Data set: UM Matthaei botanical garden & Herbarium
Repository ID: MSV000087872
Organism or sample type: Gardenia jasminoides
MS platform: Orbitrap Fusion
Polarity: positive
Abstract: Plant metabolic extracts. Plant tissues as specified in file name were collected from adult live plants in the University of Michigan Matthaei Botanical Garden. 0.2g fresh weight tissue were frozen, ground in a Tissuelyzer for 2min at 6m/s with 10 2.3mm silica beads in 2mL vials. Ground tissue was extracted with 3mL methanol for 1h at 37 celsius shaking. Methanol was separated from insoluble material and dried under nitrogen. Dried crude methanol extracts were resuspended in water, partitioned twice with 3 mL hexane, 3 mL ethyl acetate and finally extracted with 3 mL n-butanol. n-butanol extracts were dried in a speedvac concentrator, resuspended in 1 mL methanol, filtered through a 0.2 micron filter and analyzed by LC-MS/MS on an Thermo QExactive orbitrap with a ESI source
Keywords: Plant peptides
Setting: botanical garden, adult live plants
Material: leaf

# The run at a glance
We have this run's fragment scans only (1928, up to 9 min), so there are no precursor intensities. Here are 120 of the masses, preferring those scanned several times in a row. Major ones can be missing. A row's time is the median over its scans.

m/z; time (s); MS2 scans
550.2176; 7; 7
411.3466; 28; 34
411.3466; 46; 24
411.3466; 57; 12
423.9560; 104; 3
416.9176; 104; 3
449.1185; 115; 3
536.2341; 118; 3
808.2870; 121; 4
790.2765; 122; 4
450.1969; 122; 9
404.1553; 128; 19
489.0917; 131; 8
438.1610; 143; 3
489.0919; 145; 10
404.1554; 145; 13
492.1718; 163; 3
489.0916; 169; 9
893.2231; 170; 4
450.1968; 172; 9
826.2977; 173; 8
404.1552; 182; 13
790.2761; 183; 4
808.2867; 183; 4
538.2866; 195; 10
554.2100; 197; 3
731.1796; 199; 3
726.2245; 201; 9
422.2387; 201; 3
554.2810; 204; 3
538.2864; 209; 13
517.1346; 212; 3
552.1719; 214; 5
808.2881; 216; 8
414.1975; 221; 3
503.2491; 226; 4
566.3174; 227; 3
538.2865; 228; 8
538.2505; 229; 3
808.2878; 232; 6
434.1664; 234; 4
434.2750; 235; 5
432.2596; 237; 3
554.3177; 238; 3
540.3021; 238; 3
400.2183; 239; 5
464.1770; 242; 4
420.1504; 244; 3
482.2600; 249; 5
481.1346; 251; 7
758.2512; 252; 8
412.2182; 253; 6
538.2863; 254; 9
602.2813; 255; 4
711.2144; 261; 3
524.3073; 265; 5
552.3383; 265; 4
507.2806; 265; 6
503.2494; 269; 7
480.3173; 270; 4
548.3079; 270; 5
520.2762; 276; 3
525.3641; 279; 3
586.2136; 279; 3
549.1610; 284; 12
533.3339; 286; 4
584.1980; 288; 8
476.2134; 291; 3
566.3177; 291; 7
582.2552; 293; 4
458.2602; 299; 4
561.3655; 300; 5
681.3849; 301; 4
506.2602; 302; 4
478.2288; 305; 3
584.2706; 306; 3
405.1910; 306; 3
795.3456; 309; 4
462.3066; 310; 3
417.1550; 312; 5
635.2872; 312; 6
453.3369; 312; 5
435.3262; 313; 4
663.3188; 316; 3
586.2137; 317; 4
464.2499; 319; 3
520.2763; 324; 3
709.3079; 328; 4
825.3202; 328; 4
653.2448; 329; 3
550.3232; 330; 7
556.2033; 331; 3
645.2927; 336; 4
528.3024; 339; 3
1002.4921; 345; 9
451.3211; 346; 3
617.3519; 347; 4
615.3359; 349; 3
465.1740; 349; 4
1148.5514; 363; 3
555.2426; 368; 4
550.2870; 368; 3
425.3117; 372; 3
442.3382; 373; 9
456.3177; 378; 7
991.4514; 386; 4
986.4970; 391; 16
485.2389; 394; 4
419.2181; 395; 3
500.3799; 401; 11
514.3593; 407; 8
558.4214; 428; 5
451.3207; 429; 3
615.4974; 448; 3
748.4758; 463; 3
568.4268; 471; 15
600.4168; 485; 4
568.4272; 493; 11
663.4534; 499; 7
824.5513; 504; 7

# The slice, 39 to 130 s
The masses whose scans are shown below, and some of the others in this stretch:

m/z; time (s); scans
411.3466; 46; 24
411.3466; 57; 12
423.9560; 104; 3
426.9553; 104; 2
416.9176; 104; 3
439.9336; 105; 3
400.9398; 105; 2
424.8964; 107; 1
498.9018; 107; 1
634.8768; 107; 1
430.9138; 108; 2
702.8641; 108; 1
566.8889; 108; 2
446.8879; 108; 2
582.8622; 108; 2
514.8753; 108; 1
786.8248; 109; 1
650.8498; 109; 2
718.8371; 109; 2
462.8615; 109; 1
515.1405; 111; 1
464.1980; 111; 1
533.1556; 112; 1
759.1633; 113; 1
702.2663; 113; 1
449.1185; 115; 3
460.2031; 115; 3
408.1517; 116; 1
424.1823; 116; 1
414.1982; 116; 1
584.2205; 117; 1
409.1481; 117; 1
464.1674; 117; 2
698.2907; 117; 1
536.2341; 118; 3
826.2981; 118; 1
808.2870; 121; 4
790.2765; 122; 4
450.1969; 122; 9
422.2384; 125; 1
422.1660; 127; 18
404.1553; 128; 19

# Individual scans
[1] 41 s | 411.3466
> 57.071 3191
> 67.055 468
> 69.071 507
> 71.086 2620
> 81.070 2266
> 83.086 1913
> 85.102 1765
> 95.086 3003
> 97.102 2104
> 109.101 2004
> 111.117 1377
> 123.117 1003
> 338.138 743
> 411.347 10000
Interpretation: C25H47O4+; most likely C25H48O5 as [M+H-H2O]+. No structure assigned. (p = 0.93). Likely class: Glycerolipids.
Peak assignments: 57.071 = C4H9+; 67.055 = C5H7+; 69.071 = C5H9+; 71.086 = C5H11+; 81.070 = C6H9+; 83.086 = C6H11+; 85.102 = C6H13+; 95.086 = C7H11+; 97.102 = C7H13+; 109.101 = C8H13+; 111.117 = C8H15+; 123.117 = C9H15+; 411.347 = C25H47O4+ precursor

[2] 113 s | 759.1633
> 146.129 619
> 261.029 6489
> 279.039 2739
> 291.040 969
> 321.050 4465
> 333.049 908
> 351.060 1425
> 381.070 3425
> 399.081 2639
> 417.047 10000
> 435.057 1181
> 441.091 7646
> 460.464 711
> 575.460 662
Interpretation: Precursor loses C12H20O10 to 435.057. Low-mass fragments fit 146.129 C6H16N3O+. No formula scored well. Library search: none.

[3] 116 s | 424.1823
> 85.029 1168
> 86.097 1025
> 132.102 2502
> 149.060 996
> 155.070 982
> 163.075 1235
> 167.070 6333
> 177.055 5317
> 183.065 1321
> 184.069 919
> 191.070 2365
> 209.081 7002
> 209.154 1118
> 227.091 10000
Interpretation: Composition C17H30NO11+; not identified further. (p = 1.00).
Peak assignments: 85.029 = C4H5O2+; 149.060 = C9H9O2+; 155.070 = C8H11O3+; 163.075 = C10H11O2+; 167.070 = C9H11O3+; 177.055 = C10H9O3+; 183.065 = C9H11O4+; 191.070 = C11H11O3+; 209.081 = C11H13O4+; 209.154 = C13H21O2+; 227.091 = C11H15O5+

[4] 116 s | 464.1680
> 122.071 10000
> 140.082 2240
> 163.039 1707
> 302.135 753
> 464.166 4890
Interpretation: Ion formula probably C24H27NNaO7+. Another ion of the same compound would help confirm this.

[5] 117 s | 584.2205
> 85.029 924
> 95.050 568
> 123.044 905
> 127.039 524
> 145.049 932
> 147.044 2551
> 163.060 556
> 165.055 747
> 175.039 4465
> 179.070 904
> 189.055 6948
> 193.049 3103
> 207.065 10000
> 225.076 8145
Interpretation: C23H38NO16+; most likely C23H34O16 as [M+NH4]+. No structure assigned. (p = 0.98).
Peak assignments: 85.029 = C4H5O2+; 95.050 = C6H7O+; 123.044 = C7H7O2+; 127.039 = C6H7O3+; 145.049 = C6H9O4+; 147.044 = C9H7O2+; 163.060 = C6H11O5+; 165.055 = C9H9O3+; 175.039 = C10H7O3+; 179.070 = C10H11O3+; 189.055 = C11H9O3+; 193.049 = C10H9O4+; 207.065 = C11H11O4+; 225.076 = C11H13O5+

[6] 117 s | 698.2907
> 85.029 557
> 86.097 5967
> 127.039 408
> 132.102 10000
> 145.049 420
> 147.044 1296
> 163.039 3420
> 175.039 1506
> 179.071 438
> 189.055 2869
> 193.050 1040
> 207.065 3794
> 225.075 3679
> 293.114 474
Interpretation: Low-mass fragments fit 132.102 C6H14NO2+, 86.097 C5H12N+, 85.029 C4H5O2+. Often a marker: 86.097 (leucine or isoleucine immonium); isomers are possible. Formula candidates: C47H40NO5+, score 0.12. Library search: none.

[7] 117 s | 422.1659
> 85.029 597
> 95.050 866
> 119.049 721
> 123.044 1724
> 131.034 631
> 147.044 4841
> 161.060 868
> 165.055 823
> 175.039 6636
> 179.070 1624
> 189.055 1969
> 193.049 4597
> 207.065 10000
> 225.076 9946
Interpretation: C17H24O11, seen as [M+NH4]+. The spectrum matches gardenoside, COC(=O)C1=COC(OC2OC(CO)C(O)C(O)C2O)C2C1C=CC2(O)CO (MSI level 2). Alternative with the same formula: Feretoside (COC(=O)C1=COC(OC2OC(CO)C(O)C(O)C2O)C2C(CO)=CC(O)C12).
Peak assignments: 85.029 = C4H5O2+; 95.050 = C6H7O+; 123.044 = C7H7O2+; 131.034 = C5H7O4+; 147.044 = C9H7O2+; 161.060 = C10H9O2+; 165.055 = C9H9O3+; 175.039 = C10H7O3+; 179.070 = C10H11O3+; 189.055 = C11H9O3+; 193.049 = C10H9O4+; 207.065 = C11H11O4+; 225.076 = C11H13O5+

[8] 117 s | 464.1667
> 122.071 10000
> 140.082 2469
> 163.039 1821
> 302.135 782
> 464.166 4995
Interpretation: Formula candidates: C21H26N3O9+, score 0.87. Top candidate: [M+H]+ of C21H25N3O9. Under C21H26N3O9+: assigned ions: 302.135 C12H20N3O6+, 163.039 C9H7O3+, 140.082 C6H10N3O+, 122.071 C6H8N3+. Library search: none.

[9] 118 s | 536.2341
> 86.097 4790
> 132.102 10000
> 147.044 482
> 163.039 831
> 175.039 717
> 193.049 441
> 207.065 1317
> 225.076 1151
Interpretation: Ion formula probably C23H38NO13+. (p = 0.51).
Peak assignments: 86.097 = C5H12N+; 132.102 = C6H14NO2+; 147.044 = C9H7O2+; 163.039 = C9H7O3+; 175.039 = C10H7O3+; 193.049 = C10H9O4+; 207.065 = C11H11O4+; 225.076 = C11H13O5+

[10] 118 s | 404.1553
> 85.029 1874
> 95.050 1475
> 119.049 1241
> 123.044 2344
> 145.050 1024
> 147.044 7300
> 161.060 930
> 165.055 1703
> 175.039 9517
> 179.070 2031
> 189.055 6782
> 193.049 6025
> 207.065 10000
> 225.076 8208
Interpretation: C17H26NO10+; most likely C17H22O10 as [M+NH4]+. No structure assigned. (p = 0.99).
Chance of each structure for C17H22O10 [M+NH4]+: COC(=O)C1=COC(OC2OC(CO)C(O)C(O)C2O)C2C(C=O)=CCC12: 21%; COC(=O)C1=COC(OC2OC(CO)C(O)C(O)C2O)C2C1C=CC21CO1 (in silico): 13%; something else: 66%
Peak assignments: 85.029 = C4H5O2+; 95.050 = C6H7O+; 119.049 = C8H7O+; 123.044 = C7H7O2+; 145.050 = C6H9O4+; 147.044 = C9H7O2+; 161.060 = C10H9O2+; 165.055 = C9H9O3+; 175.039 = C10H7O3+; 179.070 = C10H11O3+; 189.055 = C11H9O3+; 193.049 = C10H9O4+; 207.065 = C11H11O4+; 225.076 = C11H13O5+

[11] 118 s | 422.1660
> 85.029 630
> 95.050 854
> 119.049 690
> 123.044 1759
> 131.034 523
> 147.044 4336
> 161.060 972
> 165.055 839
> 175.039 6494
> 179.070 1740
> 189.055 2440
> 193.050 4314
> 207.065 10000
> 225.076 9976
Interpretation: C17H24O11, seen as [M+NH4]+. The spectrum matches gardenoside, COC(=O)C1=COC(OC2OC(CO)C(O)C(O)C2O)C2C1C=CC2(O)CO (MSI level 2). The spectrum does not separate it from Feretoside (COC(=O)C1=COC(OC2OC(CO)C(O)C(O)C2O)C2C(CO)=CC(O)C12).
Peak assignments: 85.029 = C4H5O2+; 95.050 = C6H7O+; 123.044 = C7H7O2+; 131.034 = C5H7O4+; 147.044 = C9H7O2+; 161.060 = C10H9O2+; 165.055 = C9H9O3+; 175.039 = C10H7O3+; 179.070 = C10H11O3+; 189.055 = C11H9O3+; 193.050 = C10H9O4+; 207.065 = C11H11O4+; 225.076 = C11H13O5+

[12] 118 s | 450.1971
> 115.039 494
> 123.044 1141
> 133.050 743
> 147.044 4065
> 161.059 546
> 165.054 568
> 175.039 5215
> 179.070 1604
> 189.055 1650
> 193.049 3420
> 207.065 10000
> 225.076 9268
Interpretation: C19H32NO11+; most likely C19H28O11 as [M+NH4]+. No structure assigned. (p = 0.95).
Chance of each structure for C19H28O11 [M+NH4]+: CCOC1C=C(CO)C2C(OC3OC(CO)C(O)C(O)C3O)OC=C(C(=O)OC)C12: 50%; CCOC1C=C(C)C2C(OC3OC(CO)C(O)C(O)C3O)OC=C(C(=O)OC)C12O: 14%; CC=C1C(OC2OC(CO)C(O)C(O)C2O)OC=C(C(=O)OC)C1CC(=O)OCC: 6%; something else: 30%
Peak assignments: 115.039 = C5H7O3+; 123.044 = C7H7O2+; 133.050 = C5H9O4+; 147.044 = C9H7O2+; 161.059 = C10H9O2+; 165.054 = C9H9O3+; 175.039 = C10H7O3+; 179.070 = C10H11O3+; 189.055 = C11H9O3+; 193.049 = C10H9O4+; 207.065 = C11H11O4+; 225.076 = C11H13O5+

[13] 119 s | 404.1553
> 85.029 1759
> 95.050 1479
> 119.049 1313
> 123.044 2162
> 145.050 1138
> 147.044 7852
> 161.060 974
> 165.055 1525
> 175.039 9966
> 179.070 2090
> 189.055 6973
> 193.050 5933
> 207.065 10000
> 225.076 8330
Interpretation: C17H26NO10+; most likely C17H22O10 as [M+NH4]+. No structure assigned. (p = 0.99).
Chance of each structure for C17H22O10 [M+NH4]+: COC(=O)C1=COC(OC2OC(CO)C(O)C(O)C2O)C2C(C=O)=CCC12: 21%; COC(=O)C1=COC(OC2OC(CO)C(O)C(O)C2O)C2C1C=CC21CO1 (in silico): 13%; something else: 66%
Peak assignments: 85.029 = C4H5O2+; 95.050 = C6H7O+; 119.049 = C8H7O+; 123.044 = C7H7O2+; 145.050 = C6H9O4+; 147.044 = C9H7O2+; 161.060 = C10H9O2+; 165.055 = C9H9O3+; 175.039 = C10H7O3+; 179.070 = C10H11O3+; 189.055 = C11H9O3+; 193.050 = C10H9O4+; 207.065 = C11H11O4+; 225.076 = C11H13O5+

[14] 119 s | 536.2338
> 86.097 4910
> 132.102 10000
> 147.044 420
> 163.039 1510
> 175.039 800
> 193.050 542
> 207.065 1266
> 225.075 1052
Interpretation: Ion formula probably C23H38NO13+. (p = 0.51).
Peak assignments: 86.097 = C5H12N+; 132.102 = C6H14NO2+; 147.044 = C9H7O2+; 163.039 = C9H7O3+; 175.039 = C10H7O3+; 193.050 = C10H9O4+; 207.065 = C11H11O4+; 225.075 = C11H13O5+

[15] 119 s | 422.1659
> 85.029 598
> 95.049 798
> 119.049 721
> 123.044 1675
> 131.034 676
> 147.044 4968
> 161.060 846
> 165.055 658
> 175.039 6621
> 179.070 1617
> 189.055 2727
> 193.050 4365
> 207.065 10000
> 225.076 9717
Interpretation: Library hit: gardenoside; C17H24O11; [M+NH4]+; COC(=O)C1=COC(OC2OC(CO)C(O)C(O)C2O)C2C1C=CC2(O)CO. Ambiguous: Feretoside (COC(=O)C1=COC(OC2OC(CO)C(O)C(O)C2O)C2C(CO)=CC(O)C12) fits too.
Peak assignments: 85.029 = C4H5O2+; 95.049 = C6H7O+; 123.044 = C7H7O2+; 131.034 = C5H7O4+; 147.044 = C9H7O2+; 161.060 = C10H9O2+; 165.055 = C9H9O3+; 175.039 = C10H7O3+; 179.070 = C10H11O3+; 189.055 = C11H9O3+; 193.050 = C10H9O4+; 207.065 = C11H11O4+; 225.076 = C11H13O5+

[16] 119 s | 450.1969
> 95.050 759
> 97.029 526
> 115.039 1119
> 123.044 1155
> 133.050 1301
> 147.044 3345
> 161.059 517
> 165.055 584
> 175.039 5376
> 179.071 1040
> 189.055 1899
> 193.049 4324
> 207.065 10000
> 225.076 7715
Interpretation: [M+NH4]+ of C19H28O11; a weak lead is CCOC1C=C(CO)C2C(OC3OC(CO)C(O)C(O)C3O)OC=C(C(=O)OC)C12 or something close to it. (p = 0.52).
Chance of each structure for C19H28O11 [M+NH4]+: CCOC1C=C(CO)C2C(OC3OC(CO)C(O)C(O)C3O)OC=C(C(=O)OC)C12: 30%; CCOC1C=C(C)C2C(OC3OC(CO)C(O)C(O)C3O)OC=C(C(=O)OC)C12O: 13%; something else: 57%
Peak assignments: 95.050 = C6H7O+; 97.029 = C5H5O2+; 115.039 = C5H7O3+; 123.044 = C7H7O2+; 133.050 = C5H9O4+; 147.044 = C9H7O2+; 161.059 = C10H9O2+; 165.055 = C9H9O3+; 175.039 = C10H7O3+; 179.071 = C10H11O3+; 189.055 = C11H9O3+; 193.049 = C10H9O4+; 207.065 = C11H11O4+; 225.076 = C11H13O5+

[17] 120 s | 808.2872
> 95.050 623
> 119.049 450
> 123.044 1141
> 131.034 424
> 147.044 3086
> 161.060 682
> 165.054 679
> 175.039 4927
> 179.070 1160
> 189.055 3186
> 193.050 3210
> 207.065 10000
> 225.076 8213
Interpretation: C34H50NO21+; most likely C34H46O21 as [M+NH4]+. No structure assigned. (p = 0.99).
Chance of each structure for C34H46O21 [M+NH4]+: COC(=O)C1=COC(OC2OC(COC3C=C(CO)C4C(OC5OC(CO)C(O)C(O)C5O)OC=C(C(=O)OC)C34)C(O)C(O)C2O)C2C1C=CC2(O)CO: 14%; something else: 86%
Peak assignments: 95.050 = C6H7O+; 119.049 = C8H7O+; 123.044 = C7H7O2+; 131.034 = C5H7O4+; 147.044 = C9H7O2+; 161.060 = C10H9O2+; 165.054 = C9H9O3+; 175.039 = C10H7O3+; 179.070 = C10H11O3+; 189.055 = C11H9O3+; 193.050 = C10H9O4+; 207.065 = C11H11O4+; 225.076 = C11H13O5+

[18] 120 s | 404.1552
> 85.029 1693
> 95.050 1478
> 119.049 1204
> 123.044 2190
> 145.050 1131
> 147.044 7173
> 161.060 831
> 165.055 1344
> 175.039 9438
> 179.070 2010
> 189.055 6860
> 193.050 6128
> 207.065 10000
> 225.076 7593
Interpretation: C17H26NO10+; most likely C17H22O10 as [M+NH4]+. No structure assigned. (p = 0.99).
Chance of each structure for C17H22O10 [M+NH4]+: COC(=O)C1=COC(OC2OC(CO)C(O)C(O)C2O)C2C(C=O)=CCC12: 21%; COC(=O)C1=COC(OC2OC(CO)C(O)C(O)C2O)C2C1C=CC21CO1 (in silico): 13%; something else: 66%
Peak assignments: 85.029 = C4H5O2+; 95.050 = C6H7O+; 119.049 = C8H7O+; 123.044 = C7H7O2+; 145.050 = C6H9O4+; 147.044 = C9H7O2+; 161.060 = C10H9O2+; 165.055 = C9H9O3+; 175.039 = C10H7O3+; 179.070 = C10H11O3+; 189.055 = C11H9O3+; 193.050 = C10H9O4+; 207.065 = C11H11O4+; 225.076 = C11H13O5+

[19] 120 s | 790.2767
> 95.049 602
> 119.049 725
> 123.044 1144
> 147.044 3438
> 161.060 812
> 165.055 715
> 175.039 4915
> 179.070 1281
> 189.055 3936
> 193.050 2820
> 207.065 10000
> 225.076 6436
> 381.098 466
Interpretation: C34H48NO20+; most likely C34H44O20 as [M+NH4]+. No structure assigned. (p = 0.98). Likely class: Prenol lipids.
Peak assignments: 95.049 = C6H7O+; 119.049 = C8H7O+; 123.044 = C7H7O2+; 147.044 = C9H7O2+; 161.060 = C10H9O2+; 165.055 = C9H9O3+; 175.039 = C10H7O3+; 179.070 = C10H11O3+; 189.055 = C11H9O3+; 193.050 = C10H9O4+; 207.065 = C11H11O4+; 225.076 = C11H13O5+; 381.098 = C21H17O7+

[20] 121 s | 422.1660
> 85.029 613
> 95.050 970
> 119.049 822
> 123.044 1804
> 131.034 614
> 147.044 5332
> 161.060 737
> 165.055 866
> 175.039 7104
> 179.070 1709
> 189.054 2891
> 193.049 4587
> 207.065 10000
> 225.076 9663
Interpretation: [M+NH4]+ of gardenoside (C17H24O11); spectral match. COC(=O)C1=COC(OC2OC(CO)C(O)C(O)C2O)C2C1C=CC2(O)CO The spectrum does not separate it from Feretoside (COC(=O)C1=COC(OC2OC(CO)C(O)C(O)C2O)C2C(CO)=CC(O)C12).
Peak assignments: 85.029 = C4H5O2+; 95.050 = C6H7O+; 123.044 = C7H7O2+; 131.034 = C5H7O4+; 147.044 = C9H7O2+; 161.060 = C10H9O2+; 165.055 = C9H9O3+; 175.039 = C10H7O3+; 179.070 = C10H11O3+; 189.054 = C11H9O3+; 193.049 = C10H9O4+; 207.065 = C11H11O4+; 225.076 = C11H13O5+

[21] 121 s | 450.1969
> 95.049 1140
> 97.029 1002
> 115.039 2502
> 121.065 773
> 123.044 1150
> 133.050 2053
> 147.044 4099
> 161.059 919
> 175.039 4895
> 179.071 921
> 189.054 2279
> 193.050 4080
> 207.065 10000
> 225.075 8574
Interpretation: [M+NH4]+ of C19H28O11; a weak lead is CCOC1C=C(CO)C2C(OC3OC(CO)C(O)C(O)C3O)OC=C(C(=O)OC)C12 or something close to it. (p = 0.52).
Chance of each structure for C19H28O11 [M+NH4]+: CCOC1C=C(CO)C2C(OC3OC(CO)C(O)C(O)C3O)OC=C(C(=O)OC)C12: 30%; CCOC1C=C(C)C2C(OC3OC(CO)C(O)C(O)C3O)OC=C(C(=O)OC)C12O: 13%; something else: 57%
Peak assignments: 95.049 = C6H7O+; 97.029 = C5H5O2+; 115.039 = C5H7O3+; 121.065 = C8H9O+; 123.044 = C7H7O2+; 133.050 = C5H9O4+; 147.044 = C9H7O2+; 161.059 = C10H9O2+; 175.039 = C10H7O3+; 179.071 = C10H11O3+; 189.054 = C11H9O3+; 193.050 = C10H9O4+; 207.065 = C11H11O4+; 225.075 = C11H13O5+

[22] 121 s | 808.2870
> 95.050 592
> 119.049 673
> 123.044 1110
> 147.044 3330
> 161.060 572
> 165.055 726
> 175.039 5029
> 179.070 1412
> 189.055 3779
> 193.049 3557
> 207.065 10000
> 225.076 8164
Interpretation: C34H50NO21+; most likely C34H46O21 as [M+NH4]+. No structure assigned. (p = 0.99).
Chance of each structure for C34H46O21 [M+NH4]+: COC(=O)C1=COC(OC2OC(COC3C=C(CO)C4C(OC5OC(CO)C(O)C(O)C5O)OC=C(C(=O)OC)C34)C(O)C(O)C2O)C2C1C=CC2(O)CO: 14%; something else: 86%
Peak assignments: 95.050 = C6H7O+; 119.049 = C8H7O+; 123.044 = C7H7O2+; 147.044 = C9H7O2+; 161.060 = C10H9O2+; 165.055 = C9H9O3+; 175.039 = C10H7O3+; 179.070 = C10H11O3+; 189.055 = C11H9O3+; 193.049 = C10H9O4+; 207.065 = C11H11O4+; 225.076 = C11H13O5+

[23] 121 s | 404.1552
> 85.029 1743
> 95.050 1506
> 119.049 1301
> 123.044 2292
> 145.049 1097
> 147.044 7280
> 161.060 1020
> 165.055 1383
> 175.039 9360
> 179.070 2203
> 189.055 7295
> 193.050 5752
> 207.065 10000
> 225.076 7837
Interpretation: C17H26NO10+; most likely C17H22O10 as [M+NH4]+. No structure assigned. (p = 0.99).
Chance of each structure for C17H22O10 [M+NH4]+: COC(=O)C1=COC(OC2OC(CO)C(O)C(O)C2O)C2C(C=O)=CCC12: 21%; COC(=O)C1=COC(OC2OC(CO)C(O)C(O)C2O)C2C1C=CC21CO1 (in silico): 13%; something else: 66%
Peak assignments: 85.029 = C4H5O2+; 95.050 = C6H7O+; 119.049 = C8H7O+; 123.044 = C7H7O2+; 145.049 = C6H9O4+; 147.044 = C9H7O2+; 161.060 = C10H9O2+; 165.055 = C9H9O3+; 175.039 = C10H7O3+; 179.070 = C10H11O3+; 189.055 = C11H9O3+; 193.050 = C10H9O4+; 207.065 = C11H11O4+; 225.076 = C11H13O5+

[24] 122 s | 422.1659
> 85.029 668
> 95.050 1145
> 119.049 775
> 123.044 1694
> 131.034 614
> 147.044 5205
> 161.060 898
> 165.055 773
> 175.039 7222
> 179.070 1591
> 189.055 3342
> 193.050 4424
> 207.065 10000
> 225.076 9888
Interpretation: C17H24O11, seen as [M+NH4]+. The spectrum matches gardenoside, C(O)C1OC(OC2OC=C(C(=O)OC)C3C=CC(O)(CO)C23)C(O)C(O)C1O (MSI level 2). Alternative with the same formula: Feretoside (COC(=O)C1=COC(OC2OC(CO)C(O)C(O)C2O)C2C(CO)=CC(O)C12).
Peak assignments: 85.029 = C4H5O2+; 95.050 = C6H7O+; 123.044 = C7H7O2+; 131.034 = C5H7O4+; 147.044 = C9H7O2+; 161.060 = C10H9O2+; 165.055 = C9H9O3+; 175.039 = C10H7O3+; 179.070 = C10H11O3+; 189.055 = C11H9O3+; 193.050 = C10H9O4+; 207.065 = C11H11O4+; 225.076 = C11H13O5+

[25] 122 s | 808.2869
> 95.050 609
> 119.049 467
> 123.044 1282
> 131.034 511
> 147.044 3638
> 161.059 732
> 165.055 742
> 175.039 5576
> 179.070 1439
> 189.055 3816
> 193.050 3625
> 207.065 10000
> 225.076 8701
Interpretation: C34H50NO21+; most likely C34H46O21 as [M+NH4]+. No structure assigned. (p = 0.99). Likely class: Prenol lipids.
Chance of each structure for C34H46O21 [M+NH4]+: COC(=O)C1=COC(OC2OC(COC3C=C(CO)C4C(OC5OC(CO)C(O)C(O)C5O)OC=C(C(=O)OC)C34)C(O)C(O)C2O)C2C1C=CC2(O)CO: 14%; something else: 86%
Peak assignments: 95.050 = C6H7O+; 119.049 = C8H7O+; 123.044 = C7H7O2+; 131.034 = C5H7O4+; 147.044 = C9H7O2+; 161.059 = C10H9O2+; 165.055 = C9H9O3+; 175.039 = C10H7O3+; 179.070 = C10H11O3+; 189.055 = C11H9O3+; 193.050 = C10H9O4+; 207.065 = C11H11O4+; 225.076 = C11H13O5+

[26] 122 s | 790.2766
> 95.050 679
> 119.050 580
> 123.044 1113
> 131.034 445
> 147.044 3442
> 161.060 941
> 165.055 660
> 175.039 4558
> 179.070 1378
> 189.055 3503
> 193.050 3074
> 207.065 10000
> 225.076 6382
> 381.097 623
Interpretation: C34H48NO20+; most likely C34H44O20 as [M+NH4]+. No structure assigned. (p = 0.98). Likely class: Prenol lipids.
Peak assignments: 95.050 = C6H7O+; 119.050 = C8H7O+; 123.044 = C7H7O2+; 131.034 = C5H7O4+; 147.044 = C9H7O2+; 161.060 = C10H9O2+; 165.055 = C9H9O3+; 175.039 = C10H7O3+; 179.070 = C10H11O3+; 189.055 = C11H9O3+; 193.050 = C10H9O4+; 207.065 = C11H11O4+; 225.076 = C11H13O5+; 381.097 = C21H17O7+

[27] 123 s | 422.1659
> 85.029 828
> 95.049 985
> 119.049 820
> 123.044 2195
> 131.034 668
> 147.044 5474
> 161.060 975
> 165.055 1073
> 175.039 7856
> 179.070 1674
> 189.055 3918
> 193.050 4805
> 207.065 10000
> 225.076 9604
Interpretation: Putatively gardenoside (C17H24O11, [M+NH4]+): COC(=O)C1=COC(OC2OC(CO)C(O)C(O)C2O)C2C1C=CC2(O)CO The spectrum does not separate it from Feretoside (COC(=O)C1=COC(OC2OC(CO)C(O)C(O)C2O)C2C(CO)=CC(O)C12).
Peak assignments: 85.029 = C4H5O2+; 95.049 = C6H7O+; 123.044 = C7H7O2+; 131.034 = C5H7O4+; 147.044 = C9H7O2+; 161.060 = C10H9O2+; 165.055 = C9H9O3+; 175.039 = C10H7O3+; 179.070 = C10H11O3+; 189.055 = C11H9O3+; 193.050 = C10H9O4+; 207.065 = C11H11O4+; 225.076 = C11H13O5+

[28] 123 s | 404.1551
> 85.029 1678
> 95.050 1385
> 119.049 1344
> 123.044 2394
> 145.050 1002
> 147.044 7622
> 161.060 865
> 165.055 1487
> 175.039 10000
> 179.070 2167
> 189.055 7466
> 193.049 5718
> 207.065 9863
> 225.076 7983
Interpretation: C17H26NO10+; most likely C17H22O10 as [M+NH4]+. No structure assigned. (p = 0.99).
Chance of each structure for C17H22O10 [M+NH4]+: COC(=O)C1=COC(OC2OC(CO)C(O)C(O)C2O)C2C(C=O)=CCC12: 21%; COC(=O)C1=COC(OC2OC(CO)C(O)C(O)C2O)C2C1C=CC21CO1 (in silico): 13%; something else: 66%
Peak assignments: 85.029 = C4H5O2+; 95.050 = C6H7O+; 119.049 = C8H7O+; 123.044 = C7H7O2+; 145.050 = C6H9O4+; 147.044 = C9H7O2+; 161.060 = C10H9O2+; 165.055 = C9H9O3+; 175.039 = C10H7O3+; 179.070 = C10H11O3+; 189.055 = C11H9O3+; 193.049 = C10H9O4+; 207.065 = C11H11O4+; 225.076 = C11H13O5+

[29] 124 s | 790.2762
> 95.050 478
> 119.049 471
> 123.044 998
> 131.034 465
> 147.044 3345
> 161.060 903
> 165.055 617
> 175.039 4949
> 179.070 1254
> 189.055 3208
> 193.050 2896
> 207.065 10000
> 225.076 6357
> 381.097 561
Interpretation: C34H48NO20+; most likely C34H44O20 as [M+NH4]+. No structure assigned. (p = 0.98).
Peak assignments: 95.050 = C6H7O+; 119.049 = C8H7O+; 123.044 = C7H7O2+; 131.034 = C5H7O4+; 147.044 = C9H7O2+; 161.060 = C10H9O2+; 165.055 = C9H9O3+; 175.039 = C10H7O3+; 179.070 = C10H11O3+; 189.055 = C11H9O3+; 193.050 = C10H9O4+; 207.065 = C11H11O4+; 225.076 = C11H13O5+; 381.097 = C21H17O7+

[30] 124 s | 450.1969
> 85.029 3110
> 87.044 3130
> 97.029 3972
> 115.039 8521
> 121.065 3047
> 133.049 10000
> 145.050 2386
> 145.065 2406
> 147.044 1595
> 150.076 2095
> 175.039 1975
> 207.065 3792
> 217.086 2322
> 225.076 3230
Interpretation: Composition C19H32NO11+; not identified further. (p = 1.00). Likely class: Phenols.
Peak assignments: 85.029 = C4H5O2+; 87.044 = C4H7O2+; 97.029 = C5H5O2+; 115.039 = C5H7O3+; 121.065 = C8H9O+; 133.049 = C5H9O4+; 145.050 = C6H9O4+; 145.065 = C10H9O+; 147.044 = C9H7O2+; 150.076 = C5H12NO4+; 175.039 = C10H7O3+; 207.065 = C11H11O4+; 217.086 = C13H13O3+; 225.076 = C11H13O5+

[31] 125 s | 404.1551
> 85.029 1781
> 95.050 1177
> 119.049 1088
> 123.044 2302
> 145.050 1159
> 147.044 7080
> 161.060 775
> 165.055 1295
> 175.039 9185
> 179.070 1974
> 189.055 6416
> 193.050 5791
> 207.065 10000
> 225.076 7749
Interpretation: C17H26NO10+; most likely C17H22O10 as [M+NH4]+. No structure assigned. (p = 0.99).
Chance of each structure for C17H22O10 [M+NH4]+: COC(=O)C1=COC(OC2OC(CO)C(O)C(O)C2O)C2C(C=O)=CCC12: 21%; COC(=O)C1=COC(OC2OC(CO)C(O)C(O)C2O)C2C1C=CC21CO1 (in silico): 13%; something else: 66%
Peak assignments: 85.029 = C4H5O2+; 95.050 = C6H7O+; 119.049 = C8H7O+; 123.044 = C7H7O2+; 145.050 = C6H9O4+; 147.044 = C9H7O2+; 161.060 = C10H9O2+; 165.055 = C9H9O3+; 175.039 = C10H7O3+; 179.070 = C10H11O3+; 189.055 = C11H9O3+; 193.050 = C10H9O4+; 207.065 = C11H11O4+; 225.076 = C11H13O5+

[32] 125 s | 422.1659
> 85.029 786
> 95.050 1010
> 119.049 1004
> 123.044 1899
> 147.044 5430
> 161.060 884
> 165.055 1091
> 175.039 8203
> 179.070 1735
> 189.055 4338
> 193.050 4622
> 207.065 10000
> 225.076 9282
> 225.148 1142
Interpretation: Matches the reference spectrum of gardenoside. Formula C17H24O11, ion [M+NH4]+, structure COC(=O)C1=COC(OC2OC(CO)C(O)C(O)C2O)C2C1C=CC2(O)CO. The spectrum does not separate it from Feretoside (COC(=O)C1=COC(OC2OC(CO)C(O)C(O)C2O)C2C(CO)=CC(O)C12).
Peak assignments: 85.029 = C4H5O2+; 95.050 = C6H7O+; 123.044 = C7H7O2+; 147.044 = C9H7O2+; 161.060 = C10H9O2+; 165.055 = C9H9O3+; 175.039 = C10H7O3+; 179.070 = C10H11O3+; 189.055 = C11H9O3+; 193.050 = C10H9O4+; 207.065 = C11H11O4+; 225.076 = C11H13O5+

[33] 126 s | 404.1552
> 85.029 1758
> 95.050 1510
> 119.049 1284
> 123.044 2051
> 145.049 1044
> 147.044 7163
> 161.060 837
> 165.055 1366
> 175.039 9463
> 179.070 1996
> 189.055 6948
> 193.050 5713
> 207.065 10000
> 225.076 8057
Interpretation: C17H26NO10+; most likely C17H22O10 as [M+NH4]+. No structure assigned. (p = 0.99). Likely class: Prenol lipids.
Chance of each structure for C17H22O10 [M+NH4]+: COC(=O)C1=COC(OC2OC(CO)C(O)C(O)C2O)C2C(C=O)=CCC12: 21%; COC(=O)C1=COC(OC2OC(CO)C(O)C(O)C2O)C2C1C=CC21CO1 (in silico): 13%; something else: 66%
Peak assignments: 85.029 = C4H5O2+; 95.050 = C6H7O+; 119.049 = C8H7O+; 123.044 = C7H7O2+; 145.049 = C6H9O4+; 147.044 = C9H7O2+; 161.060 = C10H9O2+; 165.055 = C9H9O3+; 175.039 = C10H7O3+; 179.070 = C10H11O3+; 189.055 = C11H9O3+; 193.050 = C10H9O4+; 207.065 = C11H11O4+; 225.076 = C11H13O5+

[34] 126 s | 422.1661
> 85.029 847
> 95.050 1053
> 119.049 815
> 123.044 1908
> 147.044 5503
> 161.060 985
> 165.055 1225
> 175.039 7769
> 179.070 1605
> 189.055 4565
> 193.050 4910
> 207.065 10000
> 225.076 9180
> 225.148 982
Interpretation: C17H24O11, seen as [M+NH4]+. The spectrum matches gardenoside, COC(=O)C1=COC(OC2OC(CO)C(O)C(O)C2O)C2C1C=CC2(O)CO (MSI level 2). Could also be Feretoside (COC(=O)C1=COC(OC2OC(CO)C(O)C(O)C2O)C2C(CO)=CC(O)C12).
Peak assignments: 85.029 = C4H5O2+; 95.050 = C6H7O+; 123.044 = C7H7O2+; 147.044 = C9H7O2+; 161.060 = C10H9O2+; 165.055 = C9H9O3+; 175.039 = C10H7O3+; 179.070 = C10H11O3+; 189.055 = C11H9O3+; 193.050 = C10H9O4+; 207.065 = C11H11O4+; 225.076 = C11H13O5+

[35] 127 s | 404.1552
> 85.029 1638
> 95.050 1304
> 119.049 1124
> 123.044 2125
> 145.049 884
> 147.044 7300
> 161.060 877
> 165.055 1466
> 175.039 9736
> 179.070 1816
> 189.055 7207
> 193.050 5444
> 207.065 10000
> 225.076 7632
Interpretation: C17H26NO10+; most likely C17H22O10 as [M+NH4]+. No structure assigned. (p = 0.99). Likely class: Prenol lipids.
Chance of each structure for C17H22O10 [M+NH4]+: COC(=O)C1=COC(OC2OC(CO)C(O)C(O)C2O)C2C(C=O)=CCC12: 21%; COC(=O)C1=COC(OC2OC(CO)C(O)C(O)C2O)C2C1C=CC21CO1 (in silico): 13%; something else: 66%
Peak assignments: 85.029 = C4H5O2+; 95.050 = C6H7O+; 119.049 = C8H7O+; 123.044 = C7H7O2+; 145.049 = C6H9O4+; 147.044 = C9H7O2+; 161.060 = C10H9O2+; 165.055 = C9H9O3+; 175.039 = C10H7O3+; 179.070 = C10H11O3+; 189.055 = C11H9O3+; 193.050 = C10H9O4+; 207.065 = C11H11O4+; 225.076 = C11H13O5+

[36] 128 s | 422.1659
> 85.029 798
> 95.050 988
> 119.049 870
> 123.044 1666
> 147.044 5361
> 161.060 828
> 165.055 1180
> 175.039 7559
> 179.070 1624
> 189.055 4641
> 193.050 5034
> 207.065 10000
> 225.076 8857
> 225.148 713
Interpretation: [M+NH4]+ of gardenoside (C17H24O11); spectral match. COC(=O)C1=COC(OC2OC(CO)C(O)C(O)C2O)C2C1C=CC2(O)CO The isomer Feretoside (COC(=O)C1=COC(OC2OC(CO)C(O)C(O)C2O)C2C(CO)=CC(O)C12) fits about as well.
Peak assignments: 85.029 = C4H5O2+; 95.050 = C6H7O+; 123.044 = C7H7O2+; 147.044 = C9H7O2+; 161.060 = C10H9O2+; 165.055 = C9H9O3+; 175.039 = C10H7O3+; 179.070 = C10H11O3+; 189.055 = C11H9O3+; 193.050 = C10H9O4+; 207.065 = C11H11O4+; 225.076 = C11H13O5+

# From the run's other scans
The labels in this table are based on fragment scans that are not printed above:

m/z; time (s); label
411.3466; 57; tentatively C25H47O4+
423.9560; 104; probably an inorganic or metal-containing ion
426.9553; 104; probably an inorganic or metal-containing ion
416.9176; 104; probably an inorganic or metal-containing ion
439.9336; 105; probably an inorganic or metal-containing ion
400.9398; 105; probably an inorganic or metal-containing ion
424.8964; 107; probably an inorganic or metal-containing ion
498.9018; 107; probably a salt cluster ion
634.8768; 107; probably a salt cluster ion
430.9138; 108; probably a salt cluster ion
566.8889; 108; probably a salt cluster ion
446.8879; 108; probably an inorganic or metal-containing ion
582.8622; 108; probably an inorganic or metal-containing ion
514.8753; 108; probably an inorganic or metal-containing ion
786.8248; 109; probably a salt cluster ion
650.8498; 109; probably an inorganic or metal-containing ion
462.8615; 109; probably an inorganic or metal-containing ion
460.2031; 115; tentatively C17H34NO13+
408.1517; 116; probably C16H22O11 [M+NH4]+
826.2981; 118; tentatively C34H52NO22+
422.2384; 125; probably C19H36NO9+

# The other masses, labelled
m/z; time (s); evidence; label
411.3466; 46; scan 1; probably C25H48O5 [M+H-H2O]+
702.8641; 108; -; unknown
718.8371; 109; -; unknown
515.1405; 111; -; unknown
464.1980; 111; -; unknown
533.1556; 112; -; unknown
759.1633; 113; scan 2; unknown
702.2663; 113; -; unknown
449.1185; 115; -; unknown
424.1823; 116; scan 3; C17H30NO11+
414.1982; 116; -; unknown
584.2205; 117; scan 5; probably C23H34O16 [M+NH4]+
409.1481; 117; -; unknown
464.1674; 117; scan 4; tentatively C24H27NNaO7+
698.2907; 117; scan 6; unknown
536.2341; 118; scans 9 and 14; tentatively C23H38NO13+
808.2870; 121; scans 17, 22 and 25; probably C34H46O21 [M+NH4]+
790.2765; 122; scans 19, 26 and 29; probably C34H44O20 [M+NH4]+
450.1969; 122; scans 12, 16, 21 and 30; tentatively CCOC1C=C(CO)C2C(OC3OC(CO)C(O)C(O)C3O)OC=C(C(=O)OC)C12 or an isomer, C19H28O11 [M+NH4]+
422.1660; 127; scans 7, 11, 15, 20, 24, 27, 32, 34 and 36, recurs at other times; putatively gardenoside or an isomer, C17H24O11 [M+NH4]+ (perhaps background, or a peak's tail)
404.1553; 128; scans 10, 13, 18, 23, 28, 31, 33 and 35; probably C17H22O10 [M+NH4]+